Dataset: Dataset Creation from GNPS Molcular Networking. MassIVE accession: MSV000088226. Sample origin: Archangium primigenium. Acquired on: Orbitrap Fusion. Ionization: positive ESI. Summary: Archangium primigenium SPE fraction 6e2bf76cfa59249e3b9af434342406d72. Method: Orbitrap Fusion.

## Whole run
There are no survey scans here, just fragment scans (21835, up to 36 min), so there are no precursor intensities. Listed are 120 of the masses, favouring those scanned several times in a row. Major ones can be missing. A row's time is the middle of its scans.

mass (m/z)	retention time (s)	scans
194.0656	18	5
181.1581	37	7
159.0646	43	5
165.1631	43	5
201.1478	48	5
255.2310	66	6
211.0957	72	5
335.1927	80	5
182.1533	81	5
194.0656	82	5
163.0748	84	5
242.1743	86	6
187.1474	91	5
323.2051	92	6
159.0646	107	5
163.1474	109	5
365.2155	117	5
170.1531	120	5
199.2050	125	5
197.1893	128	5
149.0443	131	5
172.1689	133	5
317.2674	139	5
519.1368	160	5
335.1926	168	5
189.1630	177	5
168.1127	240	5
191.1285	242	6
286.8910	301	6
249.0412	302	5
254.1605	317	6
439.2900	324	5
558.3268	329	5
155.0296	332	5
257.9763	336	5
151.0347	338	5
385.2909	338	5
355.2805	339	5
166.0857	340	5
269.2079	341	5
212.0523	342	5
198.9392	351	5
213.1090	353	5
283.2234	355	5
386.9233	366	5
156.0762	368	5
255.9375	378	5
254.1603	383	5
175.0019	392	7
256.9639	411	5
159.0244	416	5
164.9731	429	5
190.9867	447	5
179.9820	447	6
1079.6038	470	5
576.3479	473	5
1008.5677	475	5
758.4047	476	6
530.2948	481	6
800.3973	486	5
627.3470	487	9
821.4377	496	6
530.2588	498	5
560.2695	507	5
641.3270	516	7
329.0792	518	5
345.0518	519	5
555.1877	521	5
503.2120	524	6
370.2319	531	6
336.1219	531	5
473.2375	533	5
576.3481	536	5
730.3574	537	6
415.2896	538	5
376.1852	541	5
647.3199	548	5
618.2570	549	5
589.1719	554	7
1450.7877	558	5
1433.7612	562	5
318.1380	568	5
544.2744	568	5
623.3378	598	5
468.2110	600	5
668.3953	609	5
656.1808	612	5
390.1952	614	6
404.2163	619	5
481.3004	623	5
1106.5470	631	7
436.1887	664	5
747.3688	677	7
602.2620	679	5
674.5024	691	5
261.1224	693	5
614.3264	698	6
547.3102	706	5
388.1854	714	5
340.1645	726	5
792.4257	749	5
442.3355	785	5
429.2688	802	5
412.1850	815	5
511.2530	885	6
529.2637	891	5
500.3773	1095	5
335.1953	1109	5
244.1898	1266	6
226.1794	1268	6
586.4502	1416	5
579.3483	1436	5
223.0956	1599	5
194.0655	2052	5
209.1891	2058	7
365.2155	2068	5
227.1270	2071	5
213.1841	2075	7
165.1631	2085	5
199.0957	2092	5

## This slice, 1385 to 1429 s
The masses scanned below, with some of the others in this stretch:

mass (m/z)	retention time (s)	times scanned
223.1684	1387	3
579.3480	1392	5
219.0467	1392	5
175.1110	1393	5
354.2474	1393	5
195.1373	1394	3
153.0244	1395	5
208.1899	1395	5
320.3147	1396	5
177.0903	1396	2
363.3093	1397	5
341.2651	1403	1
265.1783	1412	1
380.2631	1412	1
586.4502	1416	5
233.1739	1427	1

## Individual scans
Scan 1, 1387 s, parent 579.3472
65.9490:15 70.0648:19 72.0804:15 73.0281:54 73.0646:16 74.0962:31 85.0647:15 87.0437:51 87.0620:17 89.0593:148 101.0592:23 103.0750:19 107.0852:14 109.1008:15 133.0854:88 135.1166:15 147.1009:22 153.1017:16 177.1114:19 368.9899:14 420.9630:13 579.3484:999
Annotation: Tentative formulas, best first: C28H47N6O7+ 0.14. By mass alone: 153.1017 C8H13N2O+, 147.1009 C7H15O3+, 135.1166 C10H15+, 133.0854 C6H13O3+, 109.1008 C8H13+, 107.0852 C8H11+, 103.0750 C5H11O2+, 101.0592 C5H9O2+, 89.0593 C4H9O2+, 87.0437 C4H7O2+, 85.0647 C5H9O+, 74.0962 C4H12N+, 73.0646 C4H9O+, 73.0281 C3H5O2+, 72.0804 C4H10N+, 70.0648 C4H8N+. Possible markers: 133.0854 (polyethylene glycol unit), 89.0593 (polyethylene glycol unit).

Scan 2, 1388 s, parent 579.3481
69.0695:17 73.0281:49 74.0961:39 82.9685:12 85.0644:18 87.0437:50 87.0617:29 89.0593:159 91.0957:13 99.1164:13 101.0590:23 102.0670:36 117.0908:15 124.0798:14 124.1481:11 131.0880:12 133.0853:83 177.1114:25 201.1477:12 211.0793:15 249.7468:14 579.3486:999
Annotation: Ion formula probably C27H56KO10+. Another ion of the same compound would help confirm this. Confidence 0.73.
Peak formulas, by exact mass: m/z 579.3486 C27H56KO10+ (precursor); m/z 201.1477 C11H21O3+; m/z 177.1114 C8H17O4+; m/z 133.0853 C6H13O3+; m/z 117.0908 C6H13O2+; m/z 101.0590 C5H9O2+; m/z 99.1164 C7H15+; m/z 89.0593 C4H9O2+; m/z 87.0437 C4H7O2+; m/z 85.0644 C5H9O+; m/z 73.0281 C3H5O2+; m/z 69.0695 C5H9+

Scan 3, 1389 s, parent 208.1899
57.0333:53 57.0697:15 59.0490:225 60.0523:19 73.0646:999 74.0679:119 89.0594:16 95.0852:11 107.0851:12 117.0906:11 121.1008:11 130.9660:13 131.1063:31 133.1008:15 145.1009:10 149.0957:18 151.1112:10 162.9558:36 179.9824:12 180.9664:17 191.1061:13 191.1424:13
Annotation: Likely formula C10H22O3 ([M+NH4]+, ion C10H26NO3+). Confidence 0.89. Class: Organooxygen compounds.
Peak formulas, by exact mass: m/z 73.0646 C4H9O+; m/z 59.0490 C3H7O+; m/z 57.0333 C3H5O+

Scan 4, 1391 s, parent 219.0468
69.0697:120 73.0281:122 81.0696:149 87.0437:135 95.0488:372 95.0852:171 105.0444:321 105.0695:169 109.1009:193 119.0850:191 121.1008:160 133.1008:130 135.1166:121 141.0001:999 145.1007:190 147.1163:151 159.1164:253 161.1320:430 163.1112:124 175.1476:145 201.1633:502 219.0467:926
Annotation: Diphenylsulfone, O=S(=O)(c1ccccc1)c1ccccc1; C12H10O2S, [M+H]+. No standard was run.

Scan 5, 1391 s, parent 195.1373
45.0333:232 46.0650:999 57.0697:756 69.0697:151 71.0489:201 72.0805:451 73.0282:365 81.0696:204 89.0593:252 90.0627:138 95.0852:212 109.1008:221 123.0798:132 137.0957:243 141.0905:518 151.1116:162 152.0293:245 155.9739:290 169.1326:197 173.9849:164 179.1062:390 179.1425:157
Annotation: Likely formula C12H18O2 ([M+H]+, ion C12H19O2+). Confidence 0.78.
Peak formulas, by exact mass: m/z 179.1062 C11H15O2+ loss of CH4; m/z 151.1116 C10H15O+ loss of C2H4O; m/z 141.0905 C8H13O2+ loss of C4H6; m/z 137.0957 C9H13O+ loss of C3H6O; m/z 123.0798 C8H11O+ loss of C4H8O; m/z 109.1008 C8H13+ loss of C4H6O2; m/z 95.0852 C7H11+ loss of C5H8O2; m/z 81.0696 C6H9+ loss of C6H10O2; m/z 73.0282 C3H5O2+ loss of C9H14; m/z 71.0489 C4H7O+ loss of C8H12O; m/z 69.0697 C5H9+ loss of C7H10O2; m/z 57.0697 C4H9+ loss of C8H10O2; m/z 45.0333 C2H5O+ loss of C10H14O

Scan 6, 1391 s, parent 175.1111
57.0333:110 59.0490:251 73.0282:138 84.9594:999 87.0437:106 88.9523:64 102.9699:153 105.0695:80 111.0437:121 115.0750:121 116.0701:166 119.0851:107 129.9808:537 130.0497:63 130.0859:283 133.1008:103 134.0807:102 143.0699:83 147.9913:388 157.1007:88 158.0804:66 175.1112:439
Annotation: Ion formula probably C12H15O+. May be an in-source fragment. Some main peaks are unassigned, so the spectrum may be mixed.

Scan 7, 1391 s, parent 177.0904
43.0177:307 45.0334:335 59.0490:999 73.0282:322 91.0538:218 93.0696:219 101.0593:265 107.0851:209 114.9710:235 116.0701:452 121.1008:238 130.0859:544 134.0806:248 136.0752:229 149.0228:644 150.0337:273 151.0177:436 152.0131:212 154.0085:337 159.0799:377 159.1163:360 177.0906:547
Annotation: Likely formula C11H12O2 ([M+H]+, ion C11H13O2+).

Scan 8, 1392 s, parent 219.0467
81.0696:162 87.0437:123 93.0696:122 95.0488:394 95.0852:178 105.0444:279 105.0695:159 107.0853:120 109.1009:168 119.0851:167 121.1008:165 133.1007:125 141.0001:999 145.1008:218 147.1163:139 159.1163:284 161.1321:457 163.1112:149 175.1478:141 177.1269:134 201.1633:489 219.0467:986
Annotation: Diphenylsulfone, O=S(=O)(c1ccccc1)c1ccccc1; C12H10O2S, [M+H]+. No standard was run.

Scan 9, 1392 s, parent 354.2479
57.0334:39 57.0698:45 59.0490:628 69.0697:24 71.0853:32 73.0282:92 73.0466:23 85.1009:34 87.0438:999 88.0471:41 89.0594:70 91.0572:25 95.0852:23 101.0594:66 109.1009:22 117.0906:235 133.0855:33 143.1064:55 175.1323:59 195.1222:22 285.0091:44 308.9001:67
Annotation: Likely formula C16H32O7 ([M+NH4]+, ion C16H36NO7+). Confidence 0.71.
Peak formulas, by exact mass: m/z 175.1323 C9H19O3+ loss of C7H17NO4; m/z 143.1064 C8H15O2+; m/z 117.0906 C6H13O2+; m/z 101.0594 C5H9O2+; m/z 89.0594 C4H9O2+; m/z 87.0438 C4H7O2+; m/z 73.0282 C3H5O2+; m/z 59.0490 C3H7O+; m/z 57.0698 C4H9+

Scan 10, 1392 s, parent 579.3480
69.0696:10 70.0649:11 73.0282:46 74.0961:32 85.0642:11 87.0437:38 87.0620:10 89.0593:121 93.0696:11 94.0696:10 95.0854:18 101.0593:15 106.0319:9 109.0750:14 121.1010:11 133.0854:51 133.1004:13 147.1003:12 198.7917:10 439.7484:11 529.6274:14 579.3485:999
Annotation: By mass alone: 133.1004 C10H13+, 133.0854 C6H13O3+, 121.1010 C9H13+, 101.0593 C5H9O2+, 95.0854 C7H11+, 93.0696 C7H9+, 89.0593 C4H9O2+, 87.0437 C4H7O2+, 85.0642 C5H9O+, 74.0961 C4H12N+, 73.0282 C3H5O2+, 70.0649 C4H8N+, 69.0696 C5H9+. Possible markers: 133.0854 (polyethylene glycol unit), 89.0593 (polyethylene glycol unit).

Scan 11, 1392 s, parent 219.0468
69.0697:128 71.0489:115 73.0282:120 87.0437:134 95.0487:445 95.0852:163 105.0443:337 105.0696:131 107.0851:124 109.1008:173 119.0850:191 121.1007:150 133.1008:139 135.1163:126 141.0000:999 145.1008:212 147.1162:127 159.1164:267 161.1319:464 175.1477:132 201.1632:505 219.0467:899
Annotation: Diphenylsulfone, O=S(=O)(c1ccccc1)c1ccccc1; C12H10O2S, [M+H]+. No standard was run.

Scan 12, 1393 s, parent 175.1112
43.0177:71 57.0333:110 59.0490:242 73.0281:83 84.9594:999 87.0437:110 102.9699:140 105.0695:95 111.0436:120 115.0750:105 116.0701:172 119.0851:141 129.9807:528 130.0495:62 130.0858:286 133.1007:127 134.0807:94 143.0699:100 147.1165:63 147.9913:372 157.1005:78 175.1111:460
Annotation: Ion formula C12H15O+; adduct and structure open. May be an in-source fragment. Some main peaks are unassigned, so the spectrum may be mixed.

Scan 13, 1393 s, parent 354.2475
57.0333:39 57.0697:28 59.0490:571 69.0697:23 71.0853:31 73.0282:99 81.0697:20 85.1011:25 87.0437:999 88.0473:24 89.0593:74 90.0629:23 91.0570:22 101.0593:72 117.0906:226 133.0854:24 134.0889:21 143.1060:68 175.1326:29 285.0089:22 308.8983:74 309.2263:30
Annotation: Likely formula C16H32O7 ([M+NH4]+, ion C16H36NO7+). Confidence 0.70.
Peak formulas, by exact mass: m/z 143.1060 C8H15O2+; m/z 117.0906 C6H13O2+; m/z 101.0593 C5H9O2+; m/z 89.0593 C4H9O2+; m/z 87.0437 C4H7O2+; m/z 73.0282 C3H5O2+; m/z 59.0490 C3H7O+

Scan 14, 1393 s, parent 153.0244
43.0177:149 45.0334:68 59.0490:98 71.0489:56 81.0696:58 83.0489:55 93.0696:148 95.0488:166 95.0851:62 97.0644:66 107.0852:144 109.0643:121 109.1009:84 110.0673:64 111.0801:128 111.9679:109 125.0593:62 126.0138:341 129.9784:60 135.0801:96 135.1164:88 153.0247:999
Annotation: Precursor loses HCN to 126.0138.

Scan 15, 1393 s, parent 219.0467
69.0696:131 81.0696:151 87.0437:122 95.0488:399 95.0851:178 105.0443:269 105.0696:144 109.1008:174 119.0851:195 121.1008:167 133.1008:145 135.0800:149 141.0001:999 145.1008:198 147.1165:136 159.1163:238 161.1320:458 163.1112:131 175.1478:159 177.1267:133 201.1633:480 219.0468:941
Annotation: Diphenylsulfone, O=S(=O)(c1ccccc1)c1ccccc1; C12H10O2S, [M+H]+. No standard was run.

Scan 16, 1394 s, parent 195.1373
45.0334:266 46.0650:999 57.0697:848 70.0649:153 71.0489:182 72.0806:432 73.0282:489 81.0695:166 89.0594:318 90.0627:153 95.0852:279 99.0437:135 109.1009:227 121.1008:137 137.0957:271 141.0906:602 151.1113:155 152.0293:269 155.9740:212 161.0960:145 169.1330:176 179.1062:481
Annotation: By mass alone: 151.1113 C10H15O+, 141.0906 C8H13O2+, 137.0957 C9H13O+, 121.1008 C9H13+, 109.1009 C8H13+, 99.0437 C5H7O2+, 95.0852 C7H11+, 89.0594 C4H9O2+, 81.0695 C6H9+, 73.0282 C3H5O2+, 72.0806 C4H10N+, 71.0489 C4H7O+, 57.0697 C4H9+, 46.0650 C2H8N+, 45.0334 C2H5O+. Possible markers: 89.0594 (polyethylene glycol unit).

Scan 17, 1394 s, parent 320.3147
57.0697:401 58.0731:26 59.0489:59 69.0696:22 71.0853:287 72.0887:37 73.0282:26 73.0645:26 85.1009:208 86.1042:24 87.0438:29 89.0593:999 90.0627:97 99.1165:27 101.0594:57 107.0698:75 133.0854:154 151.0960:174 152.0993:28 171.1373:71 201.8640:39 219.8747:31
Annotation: Ion formula probably C18H42NO3+. Confidence 0.70.
Peak formulas, by exact mass: m/z 171.1373 C10H19O2+; m/z 107.0698 C4H11O3+; m/z 101.0594 C5H9O2+; m/z 85.1009 C6H13+; m/z 71.0853 C5H11+; m/z 59.0489 C3H7O+; m/z 57.0697 C4H9+
Candidates for C18H38O3 [M+NH4]+, with the chance of each: 0.23 2-(2-tetradecoxyethoxy)ethanol, CCCCCCCCCCCCCCOCCOCCO; 0.77 not listed

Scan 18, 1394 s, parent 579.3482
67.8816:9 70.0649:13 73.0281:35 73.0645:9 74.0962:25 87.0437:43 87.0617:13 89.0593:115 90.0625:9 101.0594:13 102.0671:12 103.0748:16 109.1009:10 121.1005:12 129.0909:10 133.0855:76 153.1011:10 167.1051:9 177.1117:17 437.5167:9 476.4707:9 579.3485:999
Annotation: By mass alone: 133.0855 C6H13O3+, 129.0909 C7H13O2+, 121.1005 C9H13+, 109.1009 C8H13+, 103.0748 C5H11O2+, 101.0594 C5H9O2+, 89.0593 C4H9O2+, 87.0437 C4H7O2+, 74.0962 C4H12N+, 73.0645 C4H9O+, 73.0281 C3H5O2+, 70.0649 C4H8N+. Possible markers: 133.0855 (polyethylene glycol unit), 89.0593 (polyethylene glycol unit).

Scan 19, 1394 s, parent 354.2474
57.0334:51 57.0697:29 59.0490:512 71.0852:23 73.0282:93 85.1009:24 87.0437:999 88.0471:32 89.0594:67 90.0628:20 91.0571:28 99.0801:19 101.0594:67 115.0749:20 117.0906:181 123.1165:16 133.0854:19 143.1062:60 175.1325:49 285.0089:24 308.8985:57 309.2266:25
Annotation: Likely formula C16H32O7 ([M+NH4]+, ion C16H36NO7+). Confidence 0.71.
Peak formulas, by exact mass: m/z 175.1325 C9H19O3+ loss of C7H17NO4; m/z 143.1062 C8H15O2+; m/z 117.0906 C6H13O2+; m/z 101.0594 C5H9O2+; m/z 89.0594 C4H9O2+; m/z 87.0437 C4H7O2+; m/z 73.0282 C3H5O2+; m/z 59.0490 C3H7O+; m/z 57.0334 C3H5O+

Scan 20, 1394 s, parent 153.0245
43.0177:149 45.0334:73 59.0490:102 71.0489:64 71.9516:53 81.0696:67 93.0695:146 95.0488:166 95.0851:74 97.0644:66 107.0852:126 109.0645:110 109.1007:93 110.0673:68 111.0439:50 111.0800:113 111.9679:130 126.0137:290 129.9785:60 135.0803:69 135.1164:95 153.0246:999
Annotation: Precursor loses HCN to 126.0137.

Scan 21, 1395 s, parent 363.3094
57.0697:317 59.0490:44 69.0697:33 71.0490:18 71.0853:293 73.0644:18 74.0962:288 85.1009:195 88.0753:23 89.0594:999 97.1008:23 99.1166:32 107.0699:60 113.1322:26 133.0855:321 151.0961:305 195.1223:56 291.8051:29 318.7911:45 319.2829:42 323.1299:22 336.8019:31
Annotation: [M+H]+ of C20H42O5; a weak lead is 2-[2-[2-[2-(5-methylundecoxy)ethoxy]ethoxy]ethoxy]ethanol, CCCCCCC(C)CCCCOCCOCCOCCOCCO or something close to it. Confidence 0.52.
Peak formulas, by exact mass: m/z 319.2829 C18H39O4+ loss of C2H4O; m/z 195.1223 C8H19O5+ loss of C12H24; m/z 151.0961 C6H15O4+; m/z 107.0699 C4H11O3+; m/z 85.1009 C6H13+; m/z 71.0853 C5H11+; m/z 59.0490 C3H7O+; m/z 57.0697 C4H9+

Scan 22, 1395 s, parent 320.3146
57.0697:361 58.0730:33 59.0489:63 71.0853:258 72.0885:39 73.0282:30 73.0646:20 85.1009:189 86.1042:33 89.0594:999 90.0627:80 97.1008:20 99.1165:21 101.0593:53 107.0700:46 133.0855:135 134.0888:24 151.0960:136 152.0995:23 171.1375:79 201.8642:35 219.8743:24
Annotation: Ion formula probably C18H42NO3+. Confidence 0.70.
Peak formulas, by exact mass: m/z 171.1375 C10H19O2+; m/z 107.0700 C4H11O3+; m/z 101.0593 C5H9O2+; m/z 85.1009 C6H13+; m/z 71.0853 C5H11+; m/z 59.0489 C3H7O+; m/z 57.0697 C4H9+
Candidates for C18H38O3 [M+NH4]+, with the chance of each: 0.23 2-(2-tetradecoxyethoxy)ethanol, CCCCCCCCCCCCCCOCCOCCO; 0.77 not listed

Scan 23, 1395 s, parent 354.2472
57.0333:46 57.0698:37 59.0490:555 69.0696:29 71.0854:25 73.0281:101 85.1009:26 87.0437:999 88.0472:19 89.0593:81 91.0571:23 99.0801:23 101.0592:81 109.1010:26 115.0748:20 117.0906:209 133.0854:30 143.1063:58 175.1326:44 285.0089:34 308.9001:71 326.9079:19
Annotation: Likely formula C16H32O7 ([M+NH4]+, ion C16H36NO7+). Confidence 0.71.
Peak formulas, by exact mass: m/z 175.1326 C9H19O3+ loss of C7H17NO4; m/z 143.1063 C8H15O2+; m/z 117.0906 C6H13O2+; m/z 101.0592 C5H9O2+; m/z 89.0593 C4H9O2+; m/z 87.0437 C4H7O2+; m/z 73.0281 C3H5O2+; m/z 59.0490 C3H7O+; m/z 57.0333 C3H5O+

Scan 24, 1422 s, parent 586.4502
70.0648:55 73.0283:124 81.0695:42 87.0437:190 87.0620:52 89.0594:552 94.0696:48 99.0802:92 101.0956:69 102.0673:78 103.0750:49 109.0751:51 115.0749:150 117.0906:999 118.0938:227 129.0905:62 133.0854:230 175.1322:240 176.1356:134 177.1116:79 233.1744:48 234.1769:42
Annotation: Likely formula C29H60O10 ([M+NH4]+, ion C29H64NO10+). Confidence 0.94.
Peak formulas, by exact mass: m/z 233.1744 C12H25O4+; m/z 177.1116 C8H17O4+; m/z 175.1322 C9H19O3+; m/z 133.0854 C6H13O3+; m/z 129.0905 C7H13O2+; m/z 117.0906 C6H13O2+; m/z 115.0749 C6H11O2+; m/z 103.0750 C5H11O2+; m/z 101.0956 C6H13O+; m/z 99.0802 C6H11O+; m/z 89.0594 C4H9O2+; m/z 87.0437 C4H7O2+; m/z 81.0695 C6H9+; m/z 73.0283 C3H5O2+

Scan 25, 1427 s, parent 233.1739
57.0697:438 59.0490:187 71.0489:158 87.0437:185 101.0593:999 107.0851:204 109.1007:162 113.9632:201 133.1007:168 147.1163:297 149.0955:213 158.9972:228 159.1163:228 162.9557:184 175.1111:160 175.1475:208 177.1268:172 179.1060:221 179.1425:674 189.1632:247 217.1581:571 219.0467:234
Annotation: Ion formula C12H25O4+; adduct and structure open. Confidence 0.91.
Peak formulas, by exact mass: m/z 179.1425 C12H19O+ loss of 3 H2O; m/z 149.0955 C10H13O+; m/z 147.1163 C11H15+; m/z 133.1007 C10H13+; m/z 109.1007 C8H13+; m/z 107.0851 C8H11+; m/z 101.0593 C5H9O2+ loss of C7H16O2; m/z 87.0437 C4H7O2+ loss of C8H18O2; m/z 71.0489 C4H7O+ loss of C8H18O3; m/z 59.0490 C3H7O+ loss of C9H18O3; m/z 57.0697 C4H9+ loss of C8H16O4

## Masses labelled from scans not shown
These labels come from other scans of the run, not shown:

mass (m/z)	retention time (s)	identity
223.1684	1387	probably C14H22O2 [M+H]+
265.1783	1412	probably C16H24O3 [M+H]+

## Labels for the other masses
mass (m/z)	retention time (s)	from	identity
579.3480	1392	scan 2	tentatively C27H56KO10+
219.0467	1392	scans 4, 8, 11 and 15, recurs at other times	likely Diphenylsulfone, C12H10O2S [M+H]+, usually a lab contaminant (perhaps background, or a peak's tail)
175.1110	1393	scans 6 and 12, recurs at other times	tentatively C12H15O+ (the spectrum may be mixed) (perhaps background, or a peak's tail)
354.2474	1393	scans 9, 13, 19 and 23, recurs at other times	probably C16H32O7 [M+NH4]+ (perhaps background, or a peak's tail)
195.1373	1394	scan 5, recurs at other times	probably C12H18O2 [M+H]+ (perhaps background, or a peak's tail)
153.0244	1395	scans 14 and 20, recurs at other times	unassigned (perhaps background, or a peak's tail)
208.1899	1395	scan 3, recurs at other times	probably C10H22O3 [M+NH4]+ (perhaps background, or a peak's tail)
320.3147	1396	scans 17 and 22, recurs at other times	tentatively C18H42NO3+ (perhaps background, or a peak's tail)
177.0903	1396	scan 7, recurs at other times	probably C11H12O2 [M+H]+ (perhaps background, or a peak's tail)
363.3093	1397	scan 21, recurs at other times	tentatively 2-[2-[2-[2-(5-methylundecoxy)ethoxy]ethoxy]ethoxy]ethanol or an isomer, C20H42O5 [M+H]+, usually a lab contaminant (perhaps background, or a peak's tail)
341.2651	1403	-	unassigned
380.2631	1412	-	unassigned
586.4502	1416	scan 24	probably C29H60O10 [M+NH4]+
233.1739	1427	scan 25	C12H25O4+